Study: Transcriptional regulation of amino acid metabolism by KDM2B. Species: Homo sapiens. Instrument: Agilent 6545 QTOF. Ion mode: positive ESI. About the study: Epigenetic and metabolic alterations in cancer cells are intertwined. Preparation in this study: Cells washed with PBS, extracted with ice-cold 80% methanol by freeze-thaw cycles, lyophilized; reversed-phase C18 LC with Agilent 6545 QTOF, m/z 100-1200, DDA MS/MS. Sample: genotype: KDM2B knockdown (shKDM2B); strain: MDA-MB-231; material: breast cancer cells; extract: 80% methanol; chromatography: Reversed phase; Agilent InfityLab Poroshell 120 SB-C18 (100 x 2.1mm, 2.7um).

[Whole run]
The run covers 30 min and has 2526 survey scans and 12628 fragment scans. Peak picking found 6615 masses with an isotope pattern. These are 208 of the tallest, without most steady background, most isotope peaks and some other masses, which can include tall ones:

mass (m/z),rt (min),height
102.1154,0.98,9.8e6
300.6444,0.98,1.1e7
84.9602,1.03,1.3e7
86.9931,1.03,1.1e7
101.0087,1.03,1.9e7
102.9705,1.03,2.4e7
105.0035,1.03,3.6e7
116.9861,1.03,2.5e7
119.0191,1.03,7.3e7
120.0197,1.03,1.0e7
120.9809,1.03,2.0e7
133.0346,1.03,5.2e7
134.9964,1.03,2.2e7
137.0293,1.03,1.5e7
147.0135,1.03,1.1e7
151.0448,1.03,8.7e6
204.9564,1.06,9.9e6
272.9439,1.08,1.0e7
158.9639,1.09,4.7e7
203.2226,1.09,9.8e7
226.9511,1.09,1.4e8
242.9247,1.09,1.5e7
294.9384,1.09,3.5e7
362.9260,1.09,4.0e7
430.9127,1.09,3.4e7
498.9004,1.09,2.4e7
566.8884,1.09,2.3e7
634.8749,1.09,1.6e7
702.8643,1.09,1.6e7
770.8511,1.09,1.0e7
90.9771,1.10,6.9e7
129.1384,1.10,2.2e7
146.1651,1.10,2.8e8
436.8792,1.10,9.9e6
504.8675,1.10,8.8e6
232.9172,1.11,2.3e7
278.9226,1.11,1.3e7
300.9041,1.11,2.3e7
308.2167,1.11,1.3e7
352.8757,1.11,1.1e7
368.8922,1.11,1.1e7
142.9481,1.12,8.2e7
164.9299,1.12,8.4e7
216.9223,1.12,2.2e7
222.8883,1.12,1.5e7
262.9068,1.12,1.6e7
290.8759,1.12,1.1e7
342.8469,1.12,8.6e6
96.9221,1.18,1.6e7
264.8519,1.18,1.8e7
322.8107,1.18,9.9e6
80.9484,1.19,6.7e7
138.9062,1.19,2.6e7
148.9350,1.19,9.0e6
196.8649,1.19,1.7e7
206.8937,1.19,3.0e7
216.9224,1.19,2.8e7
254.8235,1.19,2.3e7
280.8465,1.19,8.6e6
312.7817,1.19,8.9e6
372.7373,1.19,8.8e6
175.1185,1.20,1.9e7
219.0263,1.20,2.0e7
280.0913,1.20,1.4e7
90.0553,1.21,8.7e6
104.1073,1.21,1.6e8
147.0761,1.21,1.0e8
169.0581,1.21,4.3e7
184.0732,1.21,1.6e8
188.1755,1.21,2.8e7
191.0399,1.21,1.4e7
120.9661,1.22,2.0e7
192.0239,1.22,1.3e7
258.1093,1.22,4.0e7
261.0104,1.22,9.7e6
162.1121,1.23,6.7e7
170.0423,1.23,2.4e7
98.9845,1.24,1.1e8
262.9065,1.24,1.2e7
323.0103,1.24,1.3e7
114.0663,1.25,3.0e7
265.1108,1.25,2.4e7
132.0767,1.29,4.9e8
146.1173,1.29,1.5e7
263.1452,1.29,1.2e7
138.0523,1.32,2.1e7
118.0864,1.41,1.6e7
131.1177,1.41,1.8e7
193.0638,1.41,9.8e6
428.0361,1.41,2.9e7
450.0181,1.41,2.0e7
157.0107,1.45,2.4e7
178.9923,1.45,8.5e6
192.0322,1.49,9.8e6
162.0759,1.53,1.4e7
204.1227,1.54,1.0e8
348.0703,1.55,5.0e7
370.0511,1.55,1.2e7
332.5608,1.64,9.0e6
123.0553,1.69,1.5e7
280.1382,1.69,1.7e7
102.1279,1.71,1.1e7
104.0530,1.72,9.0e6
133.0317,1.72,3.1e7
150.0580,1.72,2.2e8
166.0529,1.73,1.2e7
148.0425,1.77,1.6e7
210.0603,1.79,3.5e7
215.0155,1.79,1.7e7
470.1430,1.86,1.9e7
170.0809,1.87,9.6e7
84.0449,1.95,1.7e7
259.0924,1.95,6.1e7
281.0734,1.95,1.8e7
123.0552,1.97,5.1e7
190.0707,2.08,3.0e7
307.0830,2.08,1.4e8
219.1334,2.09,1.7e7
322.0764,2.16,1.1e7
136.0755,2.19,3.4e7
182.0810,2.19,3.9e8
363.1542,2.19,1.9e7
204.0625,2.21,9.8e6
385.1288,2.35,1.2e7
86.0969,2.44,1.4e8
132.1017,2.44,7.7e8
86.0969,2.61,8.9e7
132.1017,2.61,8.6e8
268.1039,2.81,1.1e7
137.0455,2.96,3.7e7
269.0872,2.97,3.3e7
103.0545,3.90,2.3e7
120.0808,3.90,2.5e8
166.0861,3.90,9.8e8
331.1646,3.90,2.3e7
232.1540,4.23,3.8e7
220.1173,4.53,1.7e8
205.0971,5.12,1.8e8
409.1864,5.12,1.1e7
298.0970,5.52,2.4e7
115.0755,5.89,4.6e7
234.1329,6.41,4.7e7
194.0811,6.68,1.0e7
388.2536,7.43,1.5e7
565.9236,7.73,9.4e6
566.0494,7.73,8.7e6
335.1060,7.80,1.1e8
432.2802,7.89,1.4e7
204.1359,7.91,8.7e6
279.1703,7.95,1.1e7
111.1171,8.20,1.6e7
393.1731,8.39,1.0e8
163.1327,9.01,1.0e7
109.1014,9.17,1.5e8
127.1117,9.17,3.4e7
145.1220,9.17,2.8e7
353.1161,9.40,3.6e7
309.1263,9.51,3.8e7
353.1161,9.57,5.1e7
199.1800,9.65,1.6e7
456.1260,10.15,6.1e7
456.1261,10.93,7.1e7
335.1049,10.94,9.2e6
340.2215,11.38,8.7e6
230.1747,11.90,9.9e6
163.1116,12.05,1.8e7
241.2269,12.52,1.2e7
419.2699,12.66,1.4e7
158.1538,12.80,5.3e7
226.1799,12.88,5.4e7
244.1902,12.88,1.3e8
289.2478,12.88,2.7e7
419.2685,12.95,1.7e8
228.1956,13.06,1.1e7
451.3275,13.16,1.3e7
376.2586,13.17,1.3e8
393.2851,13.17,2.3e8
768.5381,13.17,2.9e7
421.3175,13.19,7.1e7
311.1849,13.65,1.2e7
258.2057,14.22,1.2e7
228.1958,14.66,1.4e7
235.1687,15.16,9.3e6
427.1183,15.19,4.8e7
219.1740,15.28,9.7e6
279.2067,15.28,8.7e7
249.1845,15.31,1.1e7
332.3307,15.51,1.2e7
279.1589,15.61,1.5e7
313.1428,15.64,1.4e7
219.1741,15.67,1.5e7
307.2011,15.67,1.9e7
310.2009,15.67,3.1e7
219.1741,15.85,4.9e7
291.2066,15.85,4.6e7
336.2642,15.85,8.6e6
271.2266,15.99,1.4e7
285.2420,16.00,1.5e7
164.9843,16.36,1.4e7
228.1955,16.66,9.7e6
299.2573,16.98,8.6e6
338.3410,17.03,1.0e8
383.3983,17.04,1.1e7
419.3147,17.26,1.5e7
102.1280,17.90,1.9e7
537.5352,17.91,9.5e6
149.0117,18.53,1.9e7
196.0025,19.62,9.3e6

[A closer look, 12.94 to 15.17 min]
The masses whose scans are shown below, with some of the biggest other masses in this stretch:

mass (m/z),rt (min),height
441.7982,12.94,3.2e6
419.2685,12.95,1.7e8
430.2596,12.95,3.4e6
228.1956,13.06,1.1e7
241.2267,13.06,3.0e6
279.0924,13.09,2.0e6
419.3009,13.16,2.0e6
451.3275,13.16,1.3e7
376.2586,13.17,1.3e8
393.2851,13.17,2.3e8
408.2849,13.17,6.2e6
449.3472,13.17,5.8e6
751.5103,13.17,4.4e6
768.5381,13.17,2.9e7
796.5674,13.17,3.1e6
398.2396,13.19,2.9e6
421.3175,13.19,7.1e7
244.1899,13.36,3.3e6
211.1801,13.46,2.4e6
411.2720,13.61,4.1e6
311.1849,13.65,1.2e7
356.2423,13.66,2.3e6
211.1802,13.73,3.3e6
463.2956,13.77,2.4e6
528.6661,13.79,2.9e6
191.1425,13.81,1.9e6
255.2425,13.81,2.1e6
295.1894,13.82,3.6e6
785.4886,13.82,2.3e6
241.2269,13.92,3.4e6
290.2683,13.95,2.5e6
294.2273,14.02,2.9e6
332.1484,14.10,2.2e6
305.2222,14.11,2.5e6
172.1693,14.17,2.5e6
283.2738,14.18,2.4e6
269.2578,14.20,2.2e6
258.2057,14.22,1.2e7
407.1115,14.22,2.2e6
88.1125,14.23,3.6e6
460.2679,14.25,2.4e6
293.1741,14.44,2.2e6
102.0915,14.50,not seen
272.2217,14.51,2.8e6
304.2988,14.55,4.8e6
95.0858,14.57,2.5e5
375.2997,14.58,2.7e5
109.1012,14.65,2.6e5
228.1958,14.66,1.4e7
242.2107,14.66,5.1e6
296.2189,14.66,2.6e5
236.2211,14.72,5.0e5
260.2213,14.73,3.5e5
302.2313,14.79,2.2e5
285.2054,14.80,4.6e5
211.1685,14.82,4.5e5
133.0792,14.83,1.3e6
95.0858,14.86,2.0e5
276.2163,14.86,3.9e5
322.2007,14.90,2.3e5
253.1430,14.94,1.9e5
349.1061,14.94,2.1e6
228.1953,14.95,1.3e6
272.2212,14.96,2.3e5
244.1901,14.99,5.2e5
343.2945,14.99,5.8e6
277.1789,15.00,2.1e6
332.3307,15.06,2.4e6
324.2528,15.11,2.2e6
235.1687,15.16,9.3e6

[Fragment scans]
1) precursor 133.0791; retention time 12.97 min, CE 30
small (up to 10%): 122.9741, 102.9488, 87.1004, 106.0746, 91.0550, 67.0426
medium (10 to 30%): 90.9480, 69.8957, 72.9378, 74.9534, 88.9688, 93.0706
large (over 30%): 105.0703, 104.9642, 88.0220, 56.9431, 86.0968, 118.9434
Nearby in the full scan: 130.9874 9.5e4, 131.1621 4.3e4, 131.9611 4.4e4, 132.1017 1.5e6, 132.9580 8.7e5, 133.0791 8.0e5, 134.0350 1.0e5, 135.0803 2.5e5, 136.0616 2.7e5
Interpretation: Ion formula probably C5H13N2S+. Some main peaks are unassigned, so the spectrum may be mixed. The spectrum may be mixed.

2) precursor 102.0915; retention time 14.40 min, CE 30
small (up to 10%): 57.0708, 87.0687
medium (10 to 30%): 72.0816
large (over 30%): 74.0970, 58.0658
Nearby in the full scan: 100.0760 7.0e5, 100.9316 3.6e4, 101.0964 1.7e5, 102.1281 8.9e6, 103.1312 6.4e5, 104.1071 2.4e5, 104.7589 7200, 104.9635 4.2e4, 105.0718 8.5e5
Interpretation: Ion formula C5H12NO+; adduct and structure open.
Peaks: 57.0708: C4H9+ (CH3NO lost) | 58.0658: C3H8N+ (C2H4O lost) | 72.0816: C4H10N+ (CH2O lost) | 74.0970: C4H12N+ (CO lost)

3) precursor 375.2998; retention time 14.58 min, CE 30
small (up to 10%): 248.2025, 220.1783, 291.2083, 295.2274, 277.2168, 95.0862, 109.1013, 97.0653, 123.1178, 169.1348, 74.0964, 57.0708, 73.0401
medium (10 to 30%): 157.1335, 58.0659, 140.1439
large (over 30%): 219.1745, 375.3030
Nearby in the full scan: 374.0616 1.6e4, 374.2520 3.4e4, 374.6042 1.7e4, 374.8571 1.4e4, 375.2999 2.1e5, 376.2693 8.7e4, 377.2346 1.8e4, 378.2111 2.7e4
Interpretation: Ion formula C23H39N2O2+; adduct and structure open.
Peaks: 58.0659: C3H8N+ | 95.0862: C7H11+ | 97.0653: C6H9O+ | 109.1013: C8H13+ | 123.1178: C9H15+ | 140.1439: C9H18N+ | 157.1335: C8H17N2O+ | 219.1745: C15H23O+ | 248.2025: C16H26NO+ | 277.2168: C18H29O2+ (C5H10N2 lost) | 291.2083: C17H27N2O2+ (C6H12 lost) | 375.3030: precursor

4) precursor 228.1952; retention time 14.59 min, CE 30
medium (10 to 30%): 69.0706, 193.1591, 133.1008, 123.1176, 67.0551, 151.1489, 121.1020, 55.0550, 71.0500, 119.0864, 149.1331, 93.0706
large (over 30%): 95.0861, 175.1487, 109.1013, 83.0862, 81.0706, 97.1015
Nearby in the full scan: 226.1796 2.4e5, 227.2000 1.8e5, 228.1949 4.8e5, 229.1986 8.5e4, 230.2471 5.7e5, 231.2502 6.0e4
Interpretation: Ion formula C13H26NO2+; adduct and structure open. Class: Fatty Acyls.
Peaks: 55.0550: C4H7+ | 67.0551: C5H7+ | 69.0706: C5H9+ | 71.0500: C4H7O+ | 81.0706: C6H9+ | 83.0862: C6H11+ | 93.0706: C7H9+ | 95.0861: C7H11+ | 97.1015: C7H13+ | 109.1013: C8H13+ | 119.0864: C9H11+ | 121.1020: C9H13+ | 123.1176: C9H15+ | 133.1008: C10H13+ | 149.1331: C11H17+ | 151.1489: C11H19+ (C2H7NO2 lost) | 175.1487: C13H19+ (2 H2O + NH3 lost) | 193.1591: C13H21O+ (H2O + NH3 lost)

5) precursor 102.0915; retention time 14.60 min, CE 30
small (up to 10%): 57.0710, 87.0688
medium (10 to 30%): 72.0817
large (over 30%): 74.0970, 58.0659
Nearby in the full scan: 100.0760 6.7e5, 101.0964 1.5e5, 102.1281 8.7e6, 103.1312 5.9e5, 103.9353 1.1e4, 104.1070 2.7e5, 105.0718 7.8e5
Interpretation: Ion formula C5H12NO+; adduct and structure open.
Peaks: 57.0710: C4H9+ (CH3NO lost) | 58.0659: C3H8N+ (C2H4O lost) | 72.0817: C4H10N+ (CH2O lost) | 74.0970: C4H12N+ (CO lost)

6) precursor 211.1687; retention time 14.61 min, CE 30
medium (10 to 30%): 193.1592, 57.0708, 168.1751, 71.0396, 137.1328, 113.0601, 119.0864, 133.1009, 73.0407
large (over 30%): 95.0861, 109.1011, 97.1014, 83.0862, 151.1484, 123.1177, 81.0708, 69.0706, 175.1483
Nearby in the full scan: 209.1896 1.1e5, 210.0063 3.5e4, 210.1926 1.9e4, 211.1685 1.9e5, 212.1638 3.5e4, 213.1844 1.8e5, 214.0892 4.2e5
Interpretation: Ion formula C13H23O2+; adduct and structure open.
Peaks: 57.0708: C4H9+ | 69.0706: C5H9+ | 81.0708: C6H9+ | 83.0862: C6H11+ | 95.0861: C7H11+ | 97.1014: C7H13+ | 109.1011: C8H13+ | 113.0601: C6H9O2+ (C7H14 lost) | 123.1177: C9H15+ (C4H8O2 lost) | 133.1009: C10H13+ | 137.1328: C10H17+ (C3H6O2 lost) | 151.1484: C11H19+ (C2H4O2 lost) | 175.1483: C13H19+ (2 H2O lost) | 193.1592: C13H21O+ (H2O lost)

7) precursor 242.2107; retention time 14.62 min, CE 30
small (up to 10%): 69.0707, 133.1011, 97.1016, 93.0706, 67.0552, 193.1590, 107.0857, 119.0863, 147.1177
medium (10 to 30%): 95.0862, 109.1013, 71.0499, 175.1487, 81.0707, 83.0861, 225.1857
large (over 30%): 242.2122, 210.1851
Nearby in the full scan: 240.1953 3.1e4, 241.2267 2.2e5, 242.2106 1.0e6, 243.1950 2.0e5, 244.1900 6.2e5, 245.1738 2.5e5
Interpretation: Ion formula C14H28NO2+; adduct and structure open.
Peaks: 67.0552: C5H7+ | 69.0707: C5H9+ | 71.0499: C4H7O+ | 81.0707: C6H9+ | 83.0861: C6H11+ | 93.0706: C7H9+ | 95.0862: C7H11+ | 97.1016: C7H13+ | 107.0857: C8H11+ | 109.1013: C8H13+ | 119.0863: C9H11+ | 133.1011: C10H13+ | 147.1177: C11H15+ | 175.1487: C13H19+ | 193.1590: C13H21O+ | 210.1851: C13H24NO+ (CH4O lost) | 225.1857: C14H25O2+ (NH3 lost) | 242.2122: precursor

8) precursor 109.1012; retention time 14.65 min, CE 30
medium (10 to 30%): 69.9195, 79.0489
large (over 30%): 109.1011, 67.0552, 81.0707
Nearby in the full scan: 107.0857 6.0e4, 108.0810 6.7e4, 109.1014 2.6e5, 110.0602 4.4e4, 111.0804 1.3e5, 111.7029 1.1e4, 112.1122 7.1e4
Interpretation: Ion formula C8H13+; adduct and structure open.
Peaks: 67.0552: C5H7+ (C3H6 lost) | 81.0707: C6H9+ (C2H4 lost) | 109.1011: precursor

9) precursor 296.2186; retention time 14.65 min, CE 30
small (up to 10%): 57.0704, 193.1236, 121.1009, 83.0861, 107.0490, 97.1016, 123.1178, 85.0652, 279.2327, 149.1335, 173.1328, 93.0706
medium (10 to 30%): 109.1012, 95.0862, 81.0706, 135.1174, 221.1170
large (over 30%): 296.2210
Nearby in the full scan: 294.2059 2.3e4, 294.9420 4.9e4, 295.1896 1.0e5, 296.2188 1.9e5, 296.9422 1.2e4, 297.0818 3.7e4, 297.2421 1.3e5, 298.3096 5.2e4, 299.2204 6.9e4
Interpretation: Ion formula C15H31NNaO3+; adduct and structure open. Another ion of the same compound would help confirm this.
Peaks: 57.0704: C4H9+ | 81.0706: C6H9+ | 83.0861: C6H11+ | 85.0652: C5H9O+ | 93.0706: C7H9+ | 95.0862: C7H11+ | 97.1016: C7H13+ | 107.0490: C7H7O+ | 109.1012: C8H13+ | 121.1009: C9H13+ | 123.1178: C9H15+ | 135.1174: C10H15+ | 149.1335: C11H17+ | 173.1328: C13H17+ | 296.2210: precursor

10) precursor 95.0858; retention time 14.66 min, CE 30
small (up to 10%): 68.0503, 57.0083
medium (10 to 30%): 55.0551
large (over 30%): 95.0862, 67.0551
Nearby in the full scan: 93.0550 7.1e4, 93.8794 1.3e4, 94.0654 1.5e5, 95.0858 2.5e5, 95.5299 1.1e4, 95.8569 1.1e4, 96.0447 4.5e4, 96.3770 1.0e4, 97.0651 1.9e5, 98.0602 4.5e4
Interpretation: Ion formula C7H11+; adduct and structure open.
Peaks: 55.0551: C4H7+ (C3H4 lost) | 67.0551: C5H7+ (C2H4 lost) | 95.0862: precursor

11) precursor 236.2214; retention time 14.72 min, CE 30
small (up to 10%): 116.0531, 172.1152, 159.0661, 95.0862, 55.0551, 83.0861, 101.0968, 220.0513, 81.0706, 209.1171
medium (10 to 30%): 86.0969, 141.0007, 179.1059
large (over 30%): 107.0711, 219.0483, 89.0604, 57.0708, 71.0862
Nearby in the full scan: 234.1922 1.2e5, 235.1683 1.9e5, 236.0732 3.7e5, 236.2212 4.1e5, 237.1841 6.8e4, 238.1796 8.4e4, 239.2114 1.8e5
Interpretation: Ion C12H30NO3+, likely [M+NH4]+ of C12H26O3; structure open. Class: Organooxygen compounds.
Peaks: 55.0551: C4H7+ | 57.0708: C4H9+ | 71.0862: C5H11+ | 81.0706: C6H9+ | 83.0861: C6H11+ | 95.0862: C7H11+ | 101.0968: C6H13O+ | 107.0711: C4H11O3+

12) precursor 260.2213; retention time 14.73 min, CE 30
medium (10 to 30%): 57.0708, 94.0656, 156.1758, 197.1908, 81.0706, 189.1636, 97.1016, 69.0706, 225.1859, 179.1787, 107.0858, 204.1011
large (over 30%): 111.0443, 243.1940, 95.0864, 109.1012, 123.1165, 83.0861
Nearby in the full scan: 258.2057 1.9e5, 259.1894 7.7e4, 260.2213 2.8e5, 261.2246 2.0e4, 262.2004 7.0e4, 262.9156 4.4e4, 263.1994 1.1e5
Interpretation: Ion formula C14H30NO3+; adduct and structure open.
Peaks: 57.0708: C4H9+ | 69.0706: C5H9+ | 81.0706: C6H9+ | 83.0861: C6H11+ | 95.0864: C7H11+ | 97.1016: C7H13+ | 107.0858: C8H11+ | 109.1012: C8H13+ | 111.0443: C6H7O2+ | 123.1165: C9H15+ | 156.1758: C10H22N+ | 189.1636: C14H21+ | 197.1908: C13H25O+ (CH5NO2 lost) | 225.1859: C14H25O2+ (H2O + NH3 lost)

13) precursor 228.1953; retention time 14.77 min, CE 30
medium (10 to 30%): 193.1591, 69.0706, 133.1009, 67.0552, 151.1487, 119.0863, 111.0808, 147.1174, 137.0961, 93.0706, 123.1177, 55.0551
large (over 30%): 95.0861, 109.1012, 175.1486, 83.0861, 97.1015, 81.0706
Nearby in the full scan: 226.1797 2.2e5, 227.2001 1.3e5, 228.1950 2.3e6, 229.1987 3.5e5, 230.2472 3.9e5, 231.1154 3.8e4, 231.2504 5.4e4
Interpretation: Ion formula C13H26NO2+; adduct and structure open. Class: Fatty Acyls.
Peaks: 55.0551: C4H7+ | 67.0552: C5H7+ | 69.0706: C5H9+ | 81.0706: C6H9+ | 83.0861: C6H11+ | 93.0706: C7H9+ | 95.0861: C7H11+ | 97.1015: C7H13+ | 109.1012: C8H13+ | 111.0808: C7H11O+ | 119.0863: C9H11+ | 123.1177: C9H15+ | 133.1009: C10H13+ | 147.1174: C11H15+ | 151.1487: C11H19+ (C2H7NO2 lost) | 175.1486: C13H19+ (2 H2O + NH3 lost) | 193.1591: C13H21O+ (H2O + NH3 lost)

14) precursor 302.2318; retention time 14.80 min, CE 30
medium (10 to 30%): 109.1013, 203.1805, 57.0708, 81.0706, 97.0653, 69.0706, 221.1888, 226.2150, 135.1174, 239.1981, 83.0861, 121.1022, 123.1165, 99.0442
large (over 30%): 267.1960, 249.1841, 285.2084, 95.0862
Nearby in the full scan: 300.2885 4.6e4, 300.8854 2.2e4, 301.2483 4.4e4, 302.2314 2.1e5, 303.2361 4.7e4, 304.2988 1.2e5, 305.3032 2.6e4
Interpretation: Ion C16H32NO4+, likely [M+NH4]+ of C16H28O4; structure open.
Peaks: 57.0708: C4H9+ | 69.0706: C5H9+ | 81.0706: C6H9+ | 83.0861: C6H11+ | 95.0862: C7H11+ | 97.0653: C6H9O+ | 99.0442: C5H7O2+ | 109.1013: C8H13+ | 121.1022: C9H13+ | 123.1165: C9H15+ | 135.1174: C10H15+ | 203.1805: C15H23+ | 267.1960: C16H27O3+ (H2O + NH3 lost)

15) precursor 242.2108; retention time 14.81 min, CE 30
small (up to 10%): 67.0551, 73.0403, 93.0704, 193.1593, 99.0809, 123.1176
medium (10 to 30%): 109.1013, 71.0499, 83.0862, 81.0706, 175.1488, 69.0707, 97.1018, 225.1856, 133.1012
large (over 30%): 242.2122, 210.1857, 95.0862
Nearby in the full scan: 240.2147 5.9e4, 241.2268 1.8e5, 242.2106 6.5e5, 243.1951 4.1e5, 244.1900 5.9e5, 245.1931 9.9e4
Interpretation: Ion formula C14H28NO2+; adduct and structure open.
Peaks: 67.0551: C5H7+ | 69.0707: C5H9+ | 71.0499: C4H7O+ | 81.0706: C6H9+ | 83.0862: C6H11+ | 93.0704: C7H9+ | 95.0862: C7H11+ | 97.1018: C7H13+ | 99.0809: C6H11O+ | 109.1013: C8H13+ | 123.1176: C9H15+ | 133.1012: C10H13+ | 175.1488: C13H19+ | 193.1593: C13H21O+ | 210.1857: C13H24NO+ (CH4O lost) | 225.1856: C14H25O2+ (NH3 lost) | 242.2122: precursor

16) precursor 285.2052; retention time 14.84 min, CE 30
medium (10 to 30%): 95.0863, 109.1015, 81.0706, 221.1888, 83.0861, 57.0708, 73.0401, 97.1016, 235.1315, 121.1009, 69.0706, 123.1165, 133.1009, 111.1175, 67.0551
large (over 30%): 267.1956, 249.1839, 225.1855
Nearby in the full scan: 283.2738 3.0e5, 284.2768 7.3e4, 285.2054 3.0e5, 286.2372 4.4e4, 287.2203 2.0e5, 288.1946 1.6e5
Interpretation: Elutes with scan 14, and together they fit one molecule, C16H28O4, as [M+NH4]+ there and [M+H]+ here. That would make the ion C16H29O4+.
Peaks: 57.0708: C4H9+ | 67.0551: C5H7+ | 69.0706: C5H9+ | 81.0706: C6H9+ | 83.0861: C6H11+ | 95.0863: C7H11+ | 97.1016: C7H13+ | 109.1015: C8H13+ | 111.1175: C8H15+ | 121.1009: C9H13+ | 123.1165: C9H15+ | 133.1009: C10H13+ | 225.1855: C14H25O2+ (C2H4O2 lost) | 267.1956: C16H27O3+ (H2O lost)

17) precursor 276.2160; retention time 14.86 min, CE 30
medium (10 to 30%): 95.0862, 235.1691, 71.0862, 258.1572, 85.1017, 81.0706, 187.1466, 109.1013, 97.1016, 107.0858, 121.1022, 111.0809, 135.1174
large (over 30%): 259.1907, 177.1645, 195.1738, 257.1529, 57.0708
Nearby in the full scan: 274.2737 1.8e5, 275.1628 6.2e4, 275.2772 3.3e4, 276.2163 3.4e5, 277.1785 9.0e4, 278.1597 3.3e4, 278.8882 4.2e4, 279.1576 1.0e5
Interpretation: Ion C14H30NO4+, likely [M+NH4]+ of C14H26O4; structure open.
Candidates for C14H26O4 [M+NH4]+, with the chance of each: Tetradecanedioic acid, O=C(O)CCCCCCCCCCCCC(=O)O (28%) | none of these (72%)
Peaks: 57.0708: C4H9+ | 71.0862: C5H11+ | 81.0706: C6H9+ | 85.1017: C6H13+ | 95.0862: C7H11+ | 97.1016: C7H13+ | 107.0858: C8H11+ | 109.1013: C8H13+ | 111.0809: C7H11O+ | 121.1022: C9H13+ | 135.1174: C10H15+ | 177.1645: C13H21+ | 259.1907: C14H27O4+ (NH3 lost)

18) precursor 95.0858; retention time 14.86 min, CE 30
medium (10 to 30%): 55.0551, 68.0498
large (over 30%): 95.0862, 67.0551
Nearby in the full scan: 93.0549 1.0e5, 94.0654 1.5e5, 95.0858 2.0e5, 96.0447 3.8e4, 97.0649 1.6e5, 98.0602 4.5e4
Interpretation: Ion formula C7H11+; adduct and structure open.
Peaks: 55.0551: C4H7+ (C3H4 lost) | 67.0551: C5H7+ (C2H4 lost) | 95.0862: precursor

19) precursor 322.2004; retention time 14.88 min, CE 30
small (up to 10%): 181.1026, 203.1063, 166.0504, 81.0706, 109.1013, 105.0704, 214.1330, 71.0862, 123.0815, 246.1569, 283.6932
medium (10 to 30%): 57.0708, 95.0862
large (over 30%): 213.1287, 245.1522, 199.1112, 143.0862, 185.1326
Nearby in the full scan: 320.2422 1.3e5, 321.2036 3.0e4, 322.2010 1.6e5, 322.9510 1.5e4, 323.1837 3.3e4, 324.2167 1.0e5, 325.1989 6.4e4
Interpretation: Ion C18H28NO4+, likely [M+NH4]+ of C18H24O4; structure open.
Candidates for C18H24O4 [M+NH4]+, with the chance of each: CCC1(CC)c2ccccc2CC(C(=O)OC)C1C(=O)OC (8%) | COC(=O)C1Cc2ccccc2C(C)(C(C)C)C1C(=O)OC (5%) | none of these (87%)
Peaks: 57.0708: C4H9+ | 71.0862: C5H11+ | 81.0706: C6H9+ | 95.0862: C7H11+ | 105.0704: C8H9+ | 109.1013: C8H13+ | 123.0815: C8H11O+ | 143.0862: C11H11+ | 166.0504: C8H8NO3+ | 185.1326: C14H17+ | 203.1063: C13H15O2+ | 213.1287: C15H17O+

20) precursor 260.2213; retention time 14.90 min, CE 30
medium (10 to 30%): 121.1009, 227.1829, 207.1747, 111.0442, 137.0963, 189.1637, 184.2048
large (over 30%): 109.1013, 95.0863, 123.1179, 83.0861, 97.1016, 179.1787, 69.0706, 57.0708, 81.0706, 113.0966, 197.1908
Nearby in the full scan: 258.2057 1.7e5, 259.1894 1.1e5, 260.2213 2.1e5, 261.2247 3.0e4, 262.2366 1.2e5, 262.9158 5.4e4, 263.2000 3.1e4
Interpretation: Ion C14H30NO3+, likely [M+NH4]+ of C14H26O3; structure open.
Peaks: 57.0708: C4H9+ | 69.0706: C5H9+ | 81.0706: C6H9+ | 83.0861: C6H11+ | 95.0863: C7H11+ | 97.1016: C7H13+ | 109.1013: C8H13+ | 111.0442: C6H7O2+ | 113.0966: C7H13O+ | 121.1009: C9H13+ | 123.1179: C9H15+ | 137.0963: C9H13O+ | 189.1637: C14H21+ | 197.1908: C13H25O+ (CH5NO2 lost) | 207.1747: C14H23O+ (2 H2O + NH3 lost)

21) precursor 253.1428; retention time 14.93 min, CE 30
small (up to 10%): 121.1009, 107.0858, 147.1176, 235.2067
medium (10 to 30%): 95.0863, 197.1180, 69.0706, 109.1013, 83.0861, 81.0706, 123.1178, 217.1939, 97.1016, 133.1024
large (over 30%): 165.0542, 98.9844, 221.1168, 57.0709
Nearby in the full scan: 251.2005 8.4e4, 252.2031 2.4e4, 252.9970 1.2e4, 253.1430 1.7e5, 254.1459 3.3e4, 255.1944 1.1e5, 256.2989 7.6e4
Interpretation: Ion C14H21O4+, likely [M+H]+ of C14H20O4; structure open.
Peaks: 57.0709: C4H9+ | 69.0706: C5H9+ | 81.0706: C6H9+ | 83.0861: C6H11+ | 95.0863: C7H11+ | 97.1016: C7H13+ | 107.0858: C8H11+ | 109.1013: C8H13+ | 121.1009: C9H13+ | 123.1178: C9H15+ | 133.1024: C10H13+ | 147.1176: C11H15+ | 165.0542: C9H9O3+ (C5H12O lost) | 197.1180: C11H17O3+ (C3H4O lost)

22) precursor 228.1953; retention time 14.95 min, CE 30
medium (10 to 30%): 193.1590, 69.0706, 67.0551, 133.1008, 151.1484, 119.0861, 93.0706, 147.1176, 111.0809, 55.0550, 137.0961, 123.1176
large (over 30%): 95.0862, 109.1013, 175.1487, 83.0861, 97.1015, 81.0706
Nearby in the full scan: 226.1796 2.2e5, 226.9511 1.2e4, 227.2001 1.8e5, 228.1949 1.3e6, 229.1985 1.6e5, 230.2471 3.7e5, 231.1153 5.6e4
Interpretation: Ion formula C13H26NO2+; adduct and structure open. Class: Fatty Acyls.
Peaks: 55.0550: C4H7+ | 67.0551: C5H7+ | 69.0706: C5H9+ | 81.0706: C6H9+ | 83.0861: C6H11+ | 93.0706: C7H9+ | 95.0862: C7H11+ | 97.1015: C7H13+ | 109.1013: C8H13+ | 111.0809: C7H11O+ | 119.0861: C9H11+ | 123.1176: C9H15+ | 133.1008: C10H13+ | 147.1176: C11H15+ | 151.1484: C11H19+ (C2H7NO2 lost) | 175.1487: C13H19+ (2 H2O + NH3 lost) | 193.1590: C13H21O+ (H2O + NH3 lost)

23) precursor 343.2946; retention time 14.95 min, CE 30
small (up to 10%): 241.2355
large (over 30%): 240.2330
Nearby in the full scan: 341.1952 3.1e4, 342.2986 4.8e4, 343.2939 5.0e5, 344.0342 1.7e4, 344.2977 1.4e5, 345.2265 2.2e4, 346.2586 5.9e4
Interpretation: Ion formula C19H39N2O3+; adduct and structure open. Class: Carboxylic acids and derivatives.
Peaks: 240.2330: C15H30NO+

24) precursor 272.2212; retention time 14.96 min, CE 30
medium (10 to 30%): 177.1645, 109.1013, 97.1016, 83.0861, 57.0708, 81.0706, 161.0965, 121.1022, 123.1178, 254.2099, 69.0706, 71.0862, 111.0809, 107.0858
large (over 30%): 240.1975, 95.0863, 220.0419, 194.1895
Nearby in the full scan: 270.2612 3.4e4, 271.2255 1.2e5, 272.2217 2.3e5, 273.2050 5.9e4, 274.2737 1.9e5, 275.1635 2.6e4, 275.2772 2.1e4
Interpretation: Ion formula C15H30NO3+; adduct and structure open.
Peaks: 57.0708: C4H9+ | 69.0706: C5H9+ | 71.0862: C5H11+ | 81.0706: C6H9+ | 83.0861: C6H11+ | 95.0863: C7H11+ | 97.1016: C7H13+ | 107.0858: C8H11+ | 109.1013: C8H13+ | 111.0809: C7H11O+ | 121.1022: C9H13+ | 123.1178: C9H15+ | 177.1645: C13H21+ | 240.1975: C14H26NO2+ (CH4O lost)

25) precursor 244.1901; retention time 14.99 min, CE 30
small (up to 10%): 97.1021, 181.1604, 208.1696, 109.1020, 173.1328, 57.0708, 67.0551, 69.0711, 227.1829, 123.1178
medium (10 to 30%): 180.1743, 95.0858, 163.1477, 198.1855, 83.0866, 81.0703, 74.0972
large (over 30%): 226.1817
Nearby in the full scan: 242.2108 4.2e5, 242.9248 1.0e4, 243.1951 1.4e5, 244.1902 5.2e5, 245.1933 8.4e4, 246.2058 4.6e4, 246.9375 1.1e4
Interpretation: Ion C13H26NO3+, likely [M+H]+ of C13H25NO3; structure open. Class: Fatty Acyls.
Candidates for C13H25NO3 [M+H]+, with the chance of each: 13-amino-13-oxotridecanoic acid, NC(=O)CCCCCCCCCCCC(=O)O (in silico) (21%) | none of these (79%)
Peaks: 57.0708: C4H9+ | 67.0551: C5H7+ | 74.0972: C4H12N+ | 81.0703: C6H9+ | 83.0866: C6H11+ | 95.0858: C7H11+ | 97.1021: C7H13+ | 109.1020: C8H13+ | 123.1178: C9H15+ | 163.1477: C12H19+ | 173.1328: C13H17+ | 180.1743: C12H22N+ (CH2O2 + H2O lost) | 198.1855: C12H24NO+ (CH2O2 lost) | 208.1696: C13H22NO+ (2 H2O lost) | 226.1817: C13H24NO2+ (H2O lost)

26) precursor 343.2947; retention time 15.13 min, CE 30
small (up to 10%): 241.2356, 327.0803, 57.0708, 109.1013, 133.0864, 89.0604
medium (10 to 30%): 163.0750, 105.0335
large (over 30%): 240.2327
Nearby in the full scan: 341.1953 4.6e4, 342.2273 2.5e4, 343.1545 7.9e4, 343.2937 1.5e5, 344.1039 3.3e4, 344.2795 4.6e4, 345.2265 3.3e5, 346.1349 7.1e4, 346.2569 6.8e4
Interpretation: Ion formula C19H39N2O3+; adduct and structure open. Class: Carboxylic acids and derivatives.
Peaks: 105.0335: C7H5O+ | 163.0750: C10H11O2+ | 240.2327: C15H30NO+

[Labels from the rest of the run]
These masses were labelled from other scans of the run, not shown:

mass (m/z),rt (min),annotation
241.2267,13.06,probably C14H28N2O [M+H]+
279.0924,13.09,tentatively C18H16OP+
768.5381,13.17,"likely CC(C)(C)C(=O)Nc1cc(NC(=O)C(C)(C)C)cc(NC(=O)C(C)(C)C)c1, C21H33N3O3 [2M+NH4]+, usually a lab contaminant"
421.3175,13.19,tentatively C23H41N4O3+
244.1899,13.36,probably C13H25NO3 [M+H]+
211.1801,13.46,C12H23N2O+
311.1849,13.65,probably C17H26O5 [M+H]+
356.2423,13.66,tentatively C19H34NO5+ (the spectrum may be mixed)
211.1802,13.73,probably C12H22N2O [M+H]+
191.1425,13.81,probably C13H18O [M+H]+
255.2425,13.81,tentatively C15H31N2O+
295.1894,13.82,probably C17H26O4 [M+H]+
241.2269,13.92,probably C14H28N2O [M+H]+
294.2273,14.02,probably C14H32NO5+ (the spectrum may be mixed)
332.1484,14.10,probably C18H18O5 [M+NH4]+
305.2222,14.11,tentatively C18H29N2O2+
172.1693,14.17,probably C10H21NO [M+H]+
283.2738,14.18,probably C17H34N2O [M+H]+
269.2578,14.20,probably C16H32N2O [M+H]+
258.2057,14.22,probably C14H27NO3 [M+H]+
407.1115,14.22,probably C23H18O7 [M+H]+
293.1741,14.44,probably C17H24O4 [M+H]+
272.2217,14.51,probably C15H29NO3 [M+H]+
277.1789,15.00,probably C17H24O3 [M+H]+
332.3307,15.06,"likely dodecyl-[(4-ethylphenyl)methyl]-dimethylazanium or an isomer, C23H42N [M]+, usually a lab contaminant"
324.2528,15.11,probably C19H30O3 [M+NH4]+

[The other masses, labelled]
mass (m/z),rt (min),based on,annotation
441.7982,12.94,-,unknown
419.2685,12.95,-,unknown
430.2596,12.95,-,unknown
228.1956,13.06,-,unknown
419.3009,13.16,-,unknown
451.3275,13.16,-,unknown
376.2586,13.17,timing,"probably [M+H]+ of the molecule that gives 768.5381 (C21H33N3O3), usually a lab contaminant"
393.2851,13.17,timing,"probably [M+NH4]+ of the molecule that gives 768.5381 (C21H33N3O3), usually a lab contaminant"
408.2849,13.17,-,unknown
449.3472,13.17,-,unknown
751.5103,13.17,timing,"probably [2M+H]+ of the molecule that gives 768.5381 (C21H33N3O3), usually a lab contaminant"
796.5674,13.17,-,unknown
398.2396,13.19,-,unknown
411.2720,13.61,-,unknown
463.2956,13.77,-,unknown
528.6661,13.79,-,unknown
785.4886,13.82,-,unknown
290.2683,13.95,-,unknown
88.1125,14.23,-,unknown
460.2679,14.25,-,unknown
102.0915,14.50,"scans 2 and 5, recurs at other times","C5H12NO+ (not in the survey scan, so doubtful) (perhaps background, or a peak's tail)"
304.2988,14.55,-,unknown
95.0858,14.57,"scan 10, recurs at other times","C7H11+ (perhaps background, or a peak's tail)"
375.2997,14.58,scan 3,C23H39N2O2+
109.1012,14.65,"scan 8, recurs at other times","C8H13+ (perhaps background, or a peak's tail)"
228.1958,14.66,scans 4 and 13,C13H26NO2+
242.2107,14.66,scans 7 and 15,C14H28NO2+
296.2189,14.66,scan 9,probably C15H31NNaO3+
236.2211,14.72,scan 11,probably C12H26O3 [M+NH4]+
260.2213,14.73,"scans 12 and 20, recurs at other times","probably C14H26O3 [M+NH4]+ (perhaps background, or a peak's tail)"
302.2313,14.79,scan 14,probably C16H28O4 [M+NH4]+
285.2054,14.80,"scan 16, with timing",probably [M+H]+ of the molecule that gives 302.2313 (C16H28O4)
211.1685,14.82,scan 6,C13H23O2+
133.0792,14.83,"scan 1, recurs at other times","tentatively C5H13N2S+ (the spectrum may be mixed) (perhaps background, or a peak's tail)"
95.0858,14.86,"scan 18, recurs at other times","C7H11+ (perhaps background, or a peak's tail)"
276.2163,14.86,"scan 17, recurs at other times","probably C14H26O4 [M+NH4]+ (perhaps background, or a peak's tail)"
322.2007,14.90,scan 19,probably C18H24O4 [M+NH4]+
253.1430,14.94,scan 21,probably C14H20O4 [M+H]+
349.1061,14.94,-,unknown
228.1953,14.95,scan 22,C13H26NO2+
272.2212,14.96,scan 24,C15H30NO3+
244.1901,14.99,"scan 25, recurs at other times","probably C13H25NO3 [M+H]+ (perhaps background, or a peak's tail)"
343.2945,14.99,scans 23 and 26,C19H39N2O3+
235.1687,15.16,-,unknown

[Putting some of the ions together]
- At 13.17 min, 4 masses probably come from one molecule, likely CC(C)(C)C(=O)Nc1cc(NC(=O)C(C)(C)C)cc(NC(=O)C(C)(C)C)c1 (C21H33N3O3), usually a lab contaminant: 768.5381 [2M+NH4]+, 376.2586 [M+H]+, 393.2851 [M+NH4]+ and 751.5103 [2M+H]+.
- At 14.79 min, 2 masses probably come from one molecule, C16H28O4: 302.2313 [M+NH4]+ and 285.2054 [M+H]+.